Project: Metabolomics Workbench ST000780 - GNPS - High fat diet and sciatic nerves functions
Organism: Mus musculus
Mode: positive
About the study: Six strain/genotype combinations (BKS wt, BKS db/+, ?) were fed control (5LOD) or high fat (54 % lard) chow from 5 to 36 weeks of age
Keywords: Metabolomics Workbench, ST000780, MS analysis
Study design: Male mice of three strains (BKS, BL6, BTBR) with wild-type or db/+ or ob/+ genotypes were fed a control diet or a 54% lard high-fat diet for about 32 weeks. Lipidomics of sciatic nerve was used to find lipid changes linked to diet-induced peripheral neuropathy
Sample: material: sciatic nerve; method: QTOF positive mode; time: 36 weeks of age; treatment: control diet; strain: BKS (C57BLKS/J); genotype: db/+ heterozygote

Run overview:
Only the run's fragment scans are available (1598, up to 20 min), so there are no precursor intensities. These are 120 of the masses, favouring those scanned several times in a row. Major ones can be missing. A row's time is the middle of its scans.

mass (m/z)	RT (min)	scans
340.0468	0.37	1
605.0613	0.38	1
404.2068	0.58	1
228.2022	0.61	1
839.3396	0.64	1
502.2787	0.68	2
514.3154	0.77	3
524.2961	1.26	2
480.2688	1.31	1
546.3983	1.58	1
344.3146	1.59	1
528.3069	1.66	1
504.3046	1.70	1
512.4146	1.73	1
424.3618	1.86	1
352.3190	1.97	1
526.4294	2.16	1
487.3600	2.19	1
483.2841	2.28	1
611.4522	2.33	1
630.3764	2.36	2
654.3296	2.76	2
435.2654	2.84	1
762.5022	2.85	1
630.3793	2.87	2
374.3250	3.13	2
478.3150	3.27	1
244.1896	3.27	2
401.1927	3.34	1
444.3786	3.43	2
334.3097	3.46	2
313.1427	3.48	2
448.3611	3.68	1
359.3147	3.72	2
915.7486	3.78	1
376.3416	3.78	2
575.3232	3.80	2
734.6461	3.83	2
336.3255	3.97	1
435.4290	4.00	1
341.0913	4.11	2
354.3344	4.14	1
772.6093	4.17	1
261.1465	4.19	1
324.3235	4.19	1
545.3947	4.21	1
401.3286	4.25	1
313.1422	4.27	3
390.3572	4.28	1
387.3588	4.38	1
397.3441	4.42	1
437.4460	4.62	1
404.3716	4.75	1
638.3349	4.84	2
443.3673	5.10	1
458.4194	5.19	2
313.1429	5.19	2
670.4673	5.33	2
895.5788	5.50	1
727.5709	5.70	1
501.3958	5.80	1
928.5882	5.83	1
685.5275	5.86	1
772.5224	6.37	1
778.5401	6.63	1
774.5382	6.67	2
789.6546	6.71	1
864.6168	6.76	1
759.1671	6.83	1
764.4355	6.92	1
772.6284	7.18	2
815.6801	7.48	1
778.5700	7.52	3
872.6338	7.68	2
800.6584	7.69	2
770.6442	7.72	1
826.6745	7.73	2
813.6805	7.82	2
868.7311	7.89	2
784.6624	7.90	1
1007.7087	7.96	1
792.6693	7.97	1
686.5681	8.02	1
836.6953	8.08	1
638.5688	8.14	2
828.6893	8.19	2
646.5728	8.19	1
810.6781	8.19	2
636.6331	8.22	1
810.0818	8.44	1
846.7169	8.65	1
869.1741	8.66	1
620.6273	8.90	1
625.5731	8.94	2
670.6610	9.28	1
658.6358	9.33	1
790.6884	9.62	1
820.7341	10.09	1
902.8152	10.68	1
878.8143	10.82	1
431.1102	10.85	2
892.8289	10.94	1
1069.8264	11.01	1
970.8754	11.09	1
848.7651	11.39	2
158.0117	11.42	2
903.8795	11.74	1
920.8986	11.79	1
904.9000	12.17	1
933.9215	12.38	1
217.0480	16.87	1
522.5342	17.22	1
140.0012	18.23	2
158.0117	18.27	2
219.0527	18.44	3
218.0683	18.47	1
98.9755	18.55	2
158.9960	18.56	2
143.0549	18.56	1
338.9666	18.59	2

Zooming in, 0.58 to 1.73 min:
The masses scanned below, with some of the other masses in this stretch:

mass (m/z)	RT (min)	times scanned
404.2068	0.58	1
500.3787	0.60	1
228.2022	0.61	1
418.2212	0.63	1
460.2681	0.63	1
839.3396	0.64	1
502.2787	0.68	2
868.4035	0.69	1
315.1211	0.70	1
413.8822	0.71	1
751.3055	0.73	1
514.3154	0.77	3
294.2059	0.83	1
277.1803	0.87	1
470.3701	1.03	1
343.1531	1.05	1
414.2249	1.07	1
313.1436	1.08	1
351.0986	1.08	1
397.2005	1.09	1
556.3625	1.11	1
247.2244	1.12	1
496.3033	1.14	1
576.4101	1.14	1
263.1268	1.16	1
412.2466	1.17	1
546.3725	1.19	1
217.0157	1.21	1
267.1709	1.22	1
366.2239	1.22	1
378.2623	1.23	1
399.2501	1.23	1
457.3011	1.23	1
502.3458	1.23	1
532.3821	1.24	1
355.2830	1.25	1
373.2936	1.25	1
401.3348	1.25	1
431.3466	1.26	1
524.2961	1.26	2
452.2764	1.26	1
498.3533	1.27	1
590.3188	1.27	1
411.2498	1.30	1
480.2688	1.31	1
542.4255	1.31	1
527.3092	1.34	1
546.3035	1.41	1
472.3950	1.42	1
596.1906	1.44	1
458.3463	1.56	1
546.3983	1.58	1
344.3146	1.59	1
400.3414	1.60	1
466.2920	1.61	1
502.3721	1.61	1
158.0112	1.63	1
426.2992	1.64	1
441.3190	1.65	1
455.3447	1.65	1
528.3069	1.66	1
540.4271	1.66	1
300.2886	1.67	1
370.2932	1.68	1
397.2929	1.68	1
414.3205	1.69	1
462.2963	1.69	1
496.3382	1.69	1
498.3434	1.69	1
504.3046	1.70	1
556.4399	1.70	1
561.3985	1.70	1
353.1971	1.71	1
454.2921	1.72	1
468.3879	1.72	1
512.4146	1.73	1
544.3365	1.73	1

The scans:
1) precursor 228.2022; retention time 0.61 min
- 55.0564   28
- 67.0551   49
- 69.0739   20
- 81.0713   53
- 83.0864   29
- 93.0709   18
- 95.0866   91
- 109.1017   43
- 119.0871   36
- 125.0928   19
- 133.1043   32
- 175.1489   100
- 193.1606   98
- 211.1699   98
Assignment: Unknown.

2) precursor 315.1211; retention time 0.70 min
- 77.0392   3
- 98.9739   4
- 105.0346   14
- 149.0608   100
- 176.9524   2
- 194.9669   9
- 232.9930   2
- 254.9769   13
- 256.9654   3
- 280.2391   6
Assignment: [M+H]+ of C18H18O5; best candidate, uncertain: Diethylene glycol dibenzoate, O=C(OCCOCCOC(=O)c1ccccc1)c1ccccc1. This scan alone may not settle the call.
Ranked candidates for C18H18O5 [M+H]+:
  Diethylene glycol dibenzoate, O=C(OCCOCCOC(=O)c1ccccc1)c1ccccc1: 53%
  none of these: 47%
Peaks:
  105.0346 C7H5O+
  149.0608 C9H9O2+

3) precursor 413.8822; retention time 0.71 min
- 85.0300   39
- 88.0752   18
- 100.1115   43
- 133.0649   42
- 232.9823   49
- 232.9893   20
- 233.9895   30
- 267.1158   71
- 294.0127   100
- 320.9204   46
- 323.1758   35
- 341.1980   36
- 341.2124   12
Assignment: Small ions: 100.1115 C6H14N+, 88.0752 C4H10NO+.

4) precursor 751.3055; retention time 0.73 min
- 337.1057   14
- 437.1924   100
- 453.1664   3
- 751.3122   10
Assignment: Tentative formulas, best first: C37H52O14P+ 0.15.

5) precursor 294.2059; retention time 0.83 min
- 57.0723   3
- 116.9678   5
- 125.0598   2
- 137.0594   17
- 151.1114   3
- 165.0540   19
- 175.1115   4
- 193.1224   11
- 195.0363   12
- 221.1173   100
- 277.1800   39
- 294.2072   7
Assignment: Composition C17H28NO3+; not identified further.
Peaks:
  137.0594 C8H9O2+
  165.0540 C9H9O3+
  193.1224 C12H17O2+
  221.1173 C13H17O3+ (loss of C4H11N)
  277.1800 C17H25O3+ (loss of NH3)
  294.2072 precursor

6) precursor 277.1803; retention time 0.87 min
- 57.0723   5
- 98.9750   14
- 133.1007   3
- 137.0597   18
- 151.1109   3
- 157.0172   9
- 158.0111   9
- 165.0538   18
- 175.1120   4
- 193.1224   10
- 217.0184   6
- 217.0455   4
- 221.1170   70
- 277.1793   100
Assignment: Ion C17H25O3+, likely [M+H]+ of C17H24O3; structure open.
Peaks:
  137.0597 C8H9O2+
  165.0538 C9H9O3+
  175.1120 C12H15O+
  193.1224 C12H17O2+ (loss of C5H8O)
  221.1170 C13H17O3+ (loss of C4H8)
  277.1793 precursor

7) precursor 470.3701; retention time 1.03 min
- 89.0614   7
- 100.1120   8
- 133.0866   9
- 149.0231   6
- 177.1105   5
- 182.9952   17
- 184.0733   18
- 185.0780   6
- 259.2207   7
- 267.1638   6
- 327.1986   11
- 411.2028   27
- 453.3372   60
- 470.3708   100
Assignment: Small ions: 133.0866 C6H13O3+, 100.1120 C6H14N+.

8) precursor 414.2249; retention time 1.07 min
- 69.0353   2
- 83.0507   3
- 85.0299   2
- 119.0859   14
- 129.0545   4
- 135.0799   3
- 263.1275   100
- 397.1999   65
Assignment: Ion C24H32NO5+, likely [M+NH4]+ of C24H28O5; structure open.
Peaks:
  119.0859 C9H11+
  263.1275 C15H19O4+
  397.1999 C24H29O5+ (loss of NH3)

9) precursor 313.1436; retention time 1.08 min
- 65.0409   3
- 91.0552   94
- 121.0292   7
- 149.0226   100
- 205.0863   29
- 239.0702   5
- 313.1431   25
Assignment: Likely Benzyl butyl phthalate, CCCCOC(=O)c1ccccc1C(=O)OCc1ccccc1 or a close isomer (C19H20O4, [M+H]+). Likely class: Benzene and substituted derivatives.
Ranked candidates for C19H20O4 [M+H]+:
  Benzyl butyl phthalate, CCCCOC(=O)c1ccccc1C(=O)OCc1ccccc1: 45%
  none of these: 55%
Peaks:
  91.0552 C7H7+
  121.0292 C7H5O2+
  149.0226 C8H5O3+
  205.0863 C12H13O3+
  239.0702 C15H11O3+ (loss of C4H10O)
  313.1431 precursor

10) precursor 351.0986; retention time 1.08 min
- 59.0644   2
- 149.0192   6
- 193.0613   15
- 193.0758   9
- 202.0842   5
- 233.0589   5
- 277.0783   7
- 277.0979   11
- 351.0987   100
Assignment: Elutes with scan 9, and together they fit one molecule, C19H20O4, as [M+H]+ there and [M+K]+ here. Likely Benzyl butyl phthalate, CCCCOC(=O)c1ccccc1C(=O)OCc1ccccc1 or a close isomer (C19H20O4, [M+K]+). Likely class: Benzene and substituted derivatives. This ion alone may not settle the call.
Peaks:
  193.0613 C9H14KO2+
  277.0979 C17H18KO+ (loss of C2H2O3)
  351.0987 precursor

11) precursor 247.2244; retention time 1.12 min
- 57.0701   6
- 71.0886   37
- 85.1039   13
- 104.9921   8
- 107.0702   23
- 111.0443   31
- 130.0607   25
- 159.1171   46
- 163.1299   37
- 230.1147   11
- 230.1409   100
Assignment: Not annotated.

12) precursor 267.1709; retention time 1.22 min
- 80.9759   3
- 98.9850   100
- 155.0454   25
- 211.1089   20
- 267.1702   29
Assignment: Best structure, with high confidence: Tributyl phosphate, CCCCOP(=O)(OCCCC)OCCCC (C12H27O4P, [M+H]+). Likely class: Organic phosphoric acids and derivatives.
Ranked candidates for C12H27O4P [M+H]+:
  Tributyl phosphate, CCCCOP(=O)(OCCCC)OCCCC: 92%
  none of these: 8%
Peaks:
  98.9850 H4O4P+
  211.1089 C8H20O4P+ (piece *OP(=O)(OCCCC)OCCCC)
  267.1702 precursor

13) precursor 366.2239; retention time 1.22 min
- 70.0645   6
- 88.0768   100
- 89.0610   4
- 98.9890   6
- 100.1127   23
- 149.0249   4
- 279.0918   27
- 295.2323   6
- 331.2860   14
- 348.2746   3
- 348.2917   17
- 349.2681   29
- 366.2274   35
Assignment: Small ions: 100.1127 C6H14N+, 88.0768 C4H10NO+, 70.0645 C4H8N+.

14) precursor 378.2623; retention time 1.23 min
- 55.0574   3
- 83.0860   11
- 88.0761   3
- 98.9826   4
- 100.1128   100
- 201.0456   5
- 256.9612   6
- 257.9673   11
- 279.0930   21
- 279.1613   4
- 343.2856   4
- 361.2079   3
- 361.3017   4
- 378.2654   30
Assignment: Ion C22H36NO4+, likely [M+H]+ of C22H35NO4; structure open. Likely class: Benzene and substituted derivatives.
Peaks:
  83.0860 C6H11+
  100.1128 C6H14N+
  378.2654 precursor

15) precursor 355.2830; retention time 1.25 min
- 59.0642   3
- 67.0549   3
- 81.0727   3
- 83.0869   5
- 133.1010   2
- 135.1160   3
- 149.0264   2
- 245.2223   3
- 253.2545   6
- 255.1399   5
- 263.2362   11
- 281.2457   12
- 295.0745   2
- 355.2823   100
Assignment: Ion formula probably C21H39O4+. This scan alone may not settle the call.

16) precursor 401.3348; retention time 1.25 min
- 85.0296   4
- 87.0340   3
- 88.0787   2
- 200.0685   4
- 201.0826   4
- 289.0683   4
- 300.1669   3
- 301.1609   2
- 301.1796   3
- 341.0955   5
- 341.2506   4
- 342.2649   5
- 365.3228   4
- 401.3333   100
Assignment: Precursor loses C3H9N to 342.2649.

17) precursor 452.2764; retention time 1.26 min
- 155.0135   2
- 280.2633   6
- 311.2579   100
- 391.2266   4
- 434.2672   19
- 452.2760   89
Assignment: lysophosphatidylethanolamine; LPE 16:1; C21H42NO7P; [M+H]+. The chain is known only by its carbons and double bonds.
Peaks:
  280.2633 C18H34NO+
  311.2579 C19H35O3+
  391.2266 C19H36O6P+ (loss of C2H7NO)
  434.2672 C21H41NO6P+ (loss of H2O)
  452.2760 precursor

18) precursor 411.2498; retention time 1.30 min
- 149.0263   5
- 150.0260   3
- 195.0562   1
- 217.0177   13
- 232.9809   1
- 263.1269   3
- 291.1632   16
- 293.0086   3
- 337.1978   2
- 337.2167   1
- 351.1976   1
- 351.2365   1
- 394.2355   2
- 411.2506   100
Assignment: Ion formula probably C21H40KO5+. This ion alone may not settle the call.

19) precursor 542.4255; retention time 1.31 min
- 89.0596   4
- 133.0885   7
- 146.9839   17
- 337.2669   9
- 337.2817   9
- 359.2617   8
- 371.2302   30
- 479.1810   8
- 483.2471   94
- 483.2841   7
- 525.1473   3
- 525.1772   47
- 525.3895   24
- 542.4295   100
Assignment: Ion formula probably C27H60NO9+. This scan alone may not settle the call.

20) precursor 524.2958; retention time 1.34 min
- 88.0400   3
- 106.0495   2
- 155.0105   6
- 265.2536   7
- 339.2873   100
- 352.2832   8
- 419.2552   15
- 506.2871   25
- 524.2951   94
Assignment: Lipid LPS 18:1 (C24H46NO9P, [M+H]+), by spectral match. Belongs to lysophosphatidylserine.
Peaks:
  88.0400 C3H6NO2+
  106.0495 C3H8NO3+
  155.0105 C3H8O5P+
  265.2536 C18H33O+
  339.2873 C21H39O3+
  352.2832 C21H38NO3+
  419.2552 C21H40O6P+
  506.2871 C24H45NO8P+ (loss of H2O)
  524.2951 precursor

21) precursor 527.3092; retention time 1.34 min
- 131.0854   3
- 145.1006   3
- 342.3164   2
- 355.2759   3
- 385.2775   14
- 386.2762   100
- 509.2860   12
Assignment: Tentative formulas, best first: C30H43N2O6+ 0.17.

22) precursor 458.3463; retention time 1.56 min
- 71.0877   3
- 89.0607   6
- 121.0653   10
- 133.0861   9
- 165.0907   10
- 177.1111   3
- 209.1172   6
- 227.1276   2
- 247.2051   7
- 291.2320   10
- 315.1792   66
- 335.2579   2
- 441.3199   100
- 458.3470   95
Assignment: Ion C25H48NO6+, likely [M+NH4]+ of C25H44O6; structure open. Likely class: Benzene and substituted derivatives.
Ranked candidates for C25H44O6 [M+NH4]+:
  CCCCCCC(C)(C)c1ccc(OCCOCCOCCOCCOCCO)cc1: 50%
  CCCCCCCCCc1ccc(OCCOCCOCCOCCOCCO)cc1: 6%
  CCC(C)CCC(CC)c1ccc(OCCOCCOCCOCCOCCO)cc1: 4%
  CCCCCC(C)(CC)c1ccc(OCCOCCOCCOCCOCCO)cc1: 4%
  none of these: 36%
Peaks:
  121.0653 C8H9O+
  165.0907 C10H13O2+
  209.1172 C12H17O3+
  247.2051 C17H27O+
  315.1792 C16H27O6+
  441.3199 C25H45O6+ (loss of NH3)
  458.3470 precursor

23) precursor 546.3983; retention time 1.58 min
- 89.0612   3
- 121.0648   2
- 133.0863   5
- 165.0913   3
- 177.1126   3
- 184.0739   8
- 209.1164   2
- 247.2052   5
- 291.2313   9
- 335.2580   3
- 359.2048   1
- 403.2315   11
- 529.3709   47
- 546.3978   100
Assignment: Ion C29H56NO8+, likely [M+NH4]+ of C29H52O8; structure open. Likely class: Benzene and substituted derivatives.
Ranked candidates for C29H52O8 [M+NH4]+:
  CCCCCCC(C)(C)c1ccc(OCCOCCOCCOCCOCCOCCOCCO)cc1: 31%
  CCCCCCCCCc1ccc(OCCOCCOCCOCCOCCOCCOCCO)cc1: 15%
  CCC(C)CCC(CC)c1ccc(OCCOCCOCCOCCOCCOCCOCCO)cc1: 5%
  CC(C)CCCCCCc1ccc(OCCOCCOCCOCCOCCOCCOCCO)cc1: 4%
  none of these: 45%
Peaks:
  121.0648 C8H9O+
  165.0913 C10H13O2+
  209.1164 C12H17O3+
  247.2052 C17H27O+
  291.2313 C19H31O2+
  403.2315 C20H35O8+
  529.3709 C29H53O8+ (loss of NH3)
  546.3978 precursor

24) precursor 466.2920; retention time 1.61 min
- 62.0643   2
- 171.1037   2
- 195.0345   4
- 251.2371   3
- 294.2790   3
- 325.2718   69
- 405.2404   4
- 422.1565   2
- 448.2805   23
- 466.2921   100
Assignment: LPE 17:1, C22H44NO7P, [M+H]+; lysophosphatidylethanolamine by its class-specific fragments.
Peaks:
  294.2790 C19H36NO+
  325.2718 C20H37O3+
  405.2404 C20H38O6P+ (loss of C2H7NO)
  448.2805 C22H43NO6P+ (loss of H2O)
  466.2921 precursor

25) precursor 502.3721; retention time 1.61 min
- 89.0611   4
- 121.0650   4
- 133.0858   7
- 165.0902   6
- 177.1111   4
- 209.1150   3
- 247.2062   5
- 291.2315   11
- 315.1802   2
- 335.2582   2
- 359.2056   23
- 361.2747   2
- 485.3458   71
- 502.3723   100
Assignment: Ion C27H52NO7+, likely [M+NH4]+ of C27H48O7; structure open. Likely class: Benzene and substituted derivatives.
Ranked candidates for C27H48O7 [M+NH4]+:
  CCCCCCC(C)(C)c1ccc(OCCOCCOCCOCCOCCOCCO)cc1: 13%
  CCCCCCCCCc1ccc(OCCOCCOCCOCCOCCOCCO)cc1: 12%
  none of these: 75%
Peaks:
  121.0650 C8H9O+
  165.0902 C10H13O2+
  247.2062 C17H27O+
  359.2056 C18H31O7+
  485.3458 C27H49O7+ (loss of NH3)
  502.3723 precursor

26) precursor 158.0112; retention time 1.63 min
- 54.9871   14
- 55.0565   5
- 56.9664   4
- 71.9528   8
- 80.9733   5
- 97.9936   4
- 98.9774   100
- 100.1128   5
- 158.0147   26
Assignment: Reads as inorganic or metal-containing ion.

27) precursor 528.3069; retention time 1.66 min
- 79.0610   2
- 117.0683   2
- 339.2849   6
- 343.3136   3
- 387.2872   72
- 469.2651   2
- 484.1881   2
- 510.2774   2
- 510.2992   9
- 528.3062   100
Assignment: Lipid: LPE 22:5 (C27H46NO7P, [M+H]+).
Peaks:
  387.2872 C25H39O3+
  510.2992 C27H45NO6P+ (loss of H2O)
  528.3062 precursor

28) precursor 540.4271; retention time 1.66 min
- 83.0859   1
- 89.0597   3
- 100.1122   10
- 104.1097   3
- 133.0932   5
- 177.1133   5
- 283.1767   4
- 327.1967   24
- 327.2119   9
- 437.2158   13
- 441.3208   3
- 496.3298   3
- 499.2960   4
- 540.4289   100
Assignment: Small ions: 100.1122 C6H14N+, 89.0597 C4H9O2+, 83.0859 C6H11+.

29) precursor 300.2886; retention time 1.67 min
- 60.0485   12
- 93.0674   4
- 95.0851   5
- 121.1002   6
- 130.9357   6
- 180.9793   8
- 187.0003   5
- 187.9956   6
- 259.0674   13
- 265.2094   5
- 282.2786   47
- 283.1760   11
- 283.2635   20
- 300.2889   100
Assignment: Composition C18H38NO2+; not identified further.
Peaks:
  95.0851 C7H11+
  121.1002 C9H13+
  282.2786 C18H36NO+ (loss of H2O)
  283.2635 C18H35O2+ (loss of NH3)
  300.2889 precursor

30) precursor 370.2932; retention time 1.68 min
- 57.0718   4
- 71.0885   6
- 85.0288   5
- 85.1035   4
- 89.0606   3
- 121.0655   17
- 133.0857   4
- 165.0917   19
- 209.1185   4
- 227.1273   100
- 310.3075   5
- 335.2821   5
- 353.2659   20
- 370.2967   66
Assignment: Ion C21H40NO4+, likely [M+NH4]+ of C21H36O4; structure open. Likely class: Phenol ethers.
Ranked candidates for C21H36O4 [M+NH4]+:
  CCCCCCC(C)(C)c1ccc(OCCOCCOCCO)cc1: 29%
  none of these: 71%
Peaks:
  85.0288 C4H5O2+
  121.0655 C8H9O+
  165.0917 C10H13O2+
  227.1273 C12H19O4+
  370.2967 precursor

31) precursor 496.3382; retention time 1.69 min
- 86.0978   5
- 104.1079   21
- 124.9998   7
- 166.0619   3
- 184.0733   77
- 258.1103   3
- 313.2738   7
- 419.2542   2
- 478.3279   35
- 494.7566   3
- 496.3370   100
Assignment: Level 3: LPC 16:0 | C24H50NO7P | [M+H]+.
Peaks:
  104.1079 C5H14NO+
  124.9998 C2H6O4P+
  184.0733 C5H15NO4P+
  313.2738 C19H37O3+
  478.3279 C24H49NO6P+ (loss of H2O)
  496.3370 precursor

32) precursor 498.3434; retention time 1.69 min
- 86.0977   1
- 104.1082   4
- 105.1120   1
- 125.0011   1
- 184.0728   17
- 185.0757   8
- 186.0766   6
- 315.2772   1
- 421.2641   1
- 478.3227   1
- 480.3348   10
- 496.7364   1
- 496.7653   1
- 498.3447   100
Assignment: Ion formula probably C24H51NO7P+. The selected precursor is its M+2 isotope peak.

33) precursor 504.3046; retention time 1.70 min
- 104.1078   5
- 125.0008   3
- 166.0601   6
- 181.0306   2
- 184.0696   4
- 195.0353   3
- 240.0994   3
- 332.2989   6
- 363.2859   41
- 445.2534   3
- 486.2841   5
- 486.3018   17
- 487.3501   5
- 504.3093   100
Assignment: Precursor loses C2H8NO4P to 363.2859. Small ions: 104.1078 C5H14NO+.

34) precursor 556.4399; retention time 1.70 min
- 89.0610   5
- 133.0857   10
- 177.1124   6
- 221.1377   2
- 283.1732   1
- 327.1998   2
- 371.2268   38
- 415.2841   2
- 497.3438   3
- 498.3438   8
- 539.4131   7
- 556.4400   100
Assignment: Likely Octaethylene glycol monododecyl ether, CCCCCCCCCCCCOCCOCCOCCOCCOCCOCCOCCOCCO or a close isomer (C28H58O9, [M+NH4]+). Likely class: Organooxygen compounds.
Peaks:
  133.0857 C6H13O3+
  177.1124 C8H17O4+
  221.1377 C10H21O5+
  327.1998 C14H31O8+
  371.2268 C16H35O9+
  539.4131 C28H59O9+ (loss of NH3)
  556.4400 precursor

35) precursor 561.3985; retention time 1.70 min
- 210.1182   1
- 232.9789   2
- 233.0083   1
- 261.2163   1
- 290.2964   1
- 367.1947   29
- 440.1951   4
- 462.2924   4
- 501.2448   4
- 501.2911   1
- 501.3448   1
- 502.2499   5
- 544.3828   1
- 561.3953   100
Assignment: Appears at about the same time as scan 34, and the two masses fit one molecule, C28H58O9, as [M+NH4]+ there and [M+Na]+ here. That would make the ion C28H58NaO9+.

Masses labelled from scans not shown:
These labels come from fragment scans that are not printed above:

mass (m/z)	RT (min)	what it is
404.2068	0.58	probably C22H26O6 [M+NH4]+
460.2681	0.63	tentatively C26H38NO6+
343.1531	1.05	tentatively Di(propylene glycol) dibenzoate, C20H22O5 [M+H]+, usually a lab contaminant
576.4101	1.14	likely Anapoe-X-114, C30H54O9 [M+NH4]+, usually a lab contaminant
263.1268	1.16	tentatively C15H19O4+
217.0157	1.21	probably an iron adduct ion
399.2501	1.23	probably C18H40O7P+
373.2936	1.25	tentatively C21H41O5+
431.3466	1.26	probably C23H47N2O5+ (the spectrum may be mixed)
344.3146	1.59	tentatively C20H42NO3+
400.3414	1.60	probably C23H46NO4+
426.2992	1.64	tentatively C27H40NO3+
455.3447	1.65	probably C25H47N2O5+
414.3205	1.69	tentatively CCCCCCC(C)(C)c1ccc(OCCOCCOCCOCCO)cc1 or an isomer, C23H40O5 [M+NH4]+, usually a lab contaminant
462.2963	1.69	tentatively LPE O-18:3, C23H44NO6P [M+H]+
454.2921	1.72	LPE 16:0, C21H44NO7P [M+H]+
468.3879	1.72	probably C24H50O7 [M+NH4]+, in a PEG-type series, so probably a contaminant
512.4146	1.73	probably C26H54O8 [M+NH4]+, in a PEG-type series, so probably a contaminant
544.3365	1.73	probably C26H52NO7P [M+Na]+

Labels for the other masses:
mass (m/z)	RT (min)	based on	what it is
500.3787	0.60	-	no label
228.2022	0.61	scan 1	no label
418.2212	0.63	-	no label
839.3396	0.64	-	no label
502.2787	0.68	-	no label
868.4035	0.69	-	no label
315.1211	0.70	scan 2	tentatively Diethylene glycol dibenzoate, C18H18O5 [M+H]+, usually a lab contaminant
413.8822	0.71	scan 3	no label
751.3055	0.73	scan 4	no label
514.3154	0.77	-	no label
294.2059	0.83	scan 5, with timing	probably [M+NH4]+ of the molecule that gives 277.1803 (C17H24O3)
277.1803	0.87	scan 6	probably C17H24O3 [M+H]+
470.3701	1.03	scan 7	no label
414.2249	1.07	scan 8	probably C24H28O5 [M+NH4]+
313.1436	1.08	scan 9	likely Benzyl butyl phthalate or an isomer, C19H20O4 [M+H]+, usually a lab contaminant
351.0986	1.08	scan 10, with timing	probably [M+K]+ of the molecule that gives 313.1436 (likely Benzyl butyl phthalate or an isomer), usually a lab contaminant
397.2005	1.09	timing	probably [M+H]+ of the molecule that gives 414.2249 (C24H28O5)
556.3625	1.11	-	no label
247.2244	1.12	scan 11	no label
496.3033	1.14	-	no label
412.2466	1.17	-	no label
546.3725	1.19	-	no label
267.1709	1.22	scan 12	Tributyl phosphate, C12H27O4P [M+H]+, usually a lab contaminant
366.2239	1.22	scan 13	no label
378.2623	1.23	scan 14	probably C22H35NO4 [M+H]+
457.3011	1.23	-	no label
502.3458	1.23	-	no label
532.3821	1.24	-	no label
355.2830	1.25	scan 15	tentatively C21H39O4+
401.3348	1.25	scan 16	no label
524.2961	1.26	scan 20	putatively LPS 18:1, C24H46NO9P [M+H]+
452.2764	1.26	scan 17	LPE 16:1, C21H42NO7P [M+H]+
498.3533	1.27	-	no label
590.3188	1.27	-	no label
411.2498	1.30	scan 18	tentatively C21H40KO5+
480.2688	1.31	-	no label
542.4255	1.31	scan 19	tentatively C27H60NO9+
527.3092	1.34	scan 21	no label
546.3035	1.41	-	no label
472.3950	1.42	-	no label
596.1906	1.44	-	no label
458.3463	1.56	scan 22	probably C25H44O6 [M+NH4]+, in a PEG-type series, so probably a contaminant
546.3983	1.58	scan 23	probably C29H52O8 [M+NH4]+, in a PEG-type series, so probably a contaminant
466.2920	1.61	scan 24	LPE 17:1, C22H44NO7P [M+H]+
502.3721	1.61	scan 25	probably C27H48O7 [M+NH4]+, in a PEG-type series, so probably a contaminant
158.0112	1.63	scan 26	probably an inorganic or metal-containing ion
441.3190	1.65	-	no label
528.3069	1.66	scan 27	LPE 22:5, C27H46NO7P [M+H]+
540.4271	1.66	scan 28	no label
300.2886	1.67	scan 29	C18H38NO2+
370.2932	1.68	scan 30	probably C21H36O4 [M+NH4]+, in a PEG-type series, so probably a contaminant
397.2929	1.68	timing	probably [M+H]+ of the molecule that gives 414.3205 (tentatively CCCCCCC(C)(C)c1ccc(OCCOCCOCCOCCO)cc1 or an isomer), usually a lab contaminant
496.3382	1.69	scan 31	LPC 16:0, C24H50NO7P [M+H]+
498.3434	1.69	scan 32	perhaps an isotope peak of C24H51NO7P+
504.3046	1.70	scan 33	no label
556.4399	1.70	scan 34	likely Octaethylene glycol monododecyl ether or an isomer, C28H58O9 [M+NH4]+, usually a lab contaminant
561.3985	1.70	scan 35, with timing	probably [M+Na]+ of the molecule that gives 556.4399 (likely Octaethylene glycol monododecyl ether or an isomer), usually a lab contaminant
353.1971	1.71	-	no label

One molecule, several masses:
- At 0.87 min, 2 masses probably come from one molecule, C17H24O3: 277.1803 [M+H]+ and 294.2059 [M+NH4]+.
- At 1.07 min, 2 masses probably come from one molecule, C24H28O5: 414.2249 [M+NH4]+ and 397.2005 [M+H]+.
- At 1.08 min, 2 masses probably come from one molecule, likely Benzyl butyl phthalate or an isomer (C19H20O4), usually a lab contaminant: 313.1436 [M+H]+ and 351.0986 [M+K]+.
- At 1.69 min, 2 masses probably come from one molecule, tentatively CCCCCCC(C)(C)c1ccc(OCCOCCOCCOCCO)cc1 or an isomer (C23H40O5), usually a lab contaminant: 414.3205 [M+NH4]+ and 397.2929 [M+H]+.
- At 1.70 min, 2 masses probably come from one molecule, likely Octaethylene glycol monododecyl ether or an isomer (C28H58O9), usually a lab contaminant: 556.4399 [M+NH4]+ and 561.3985 [M+Na]+.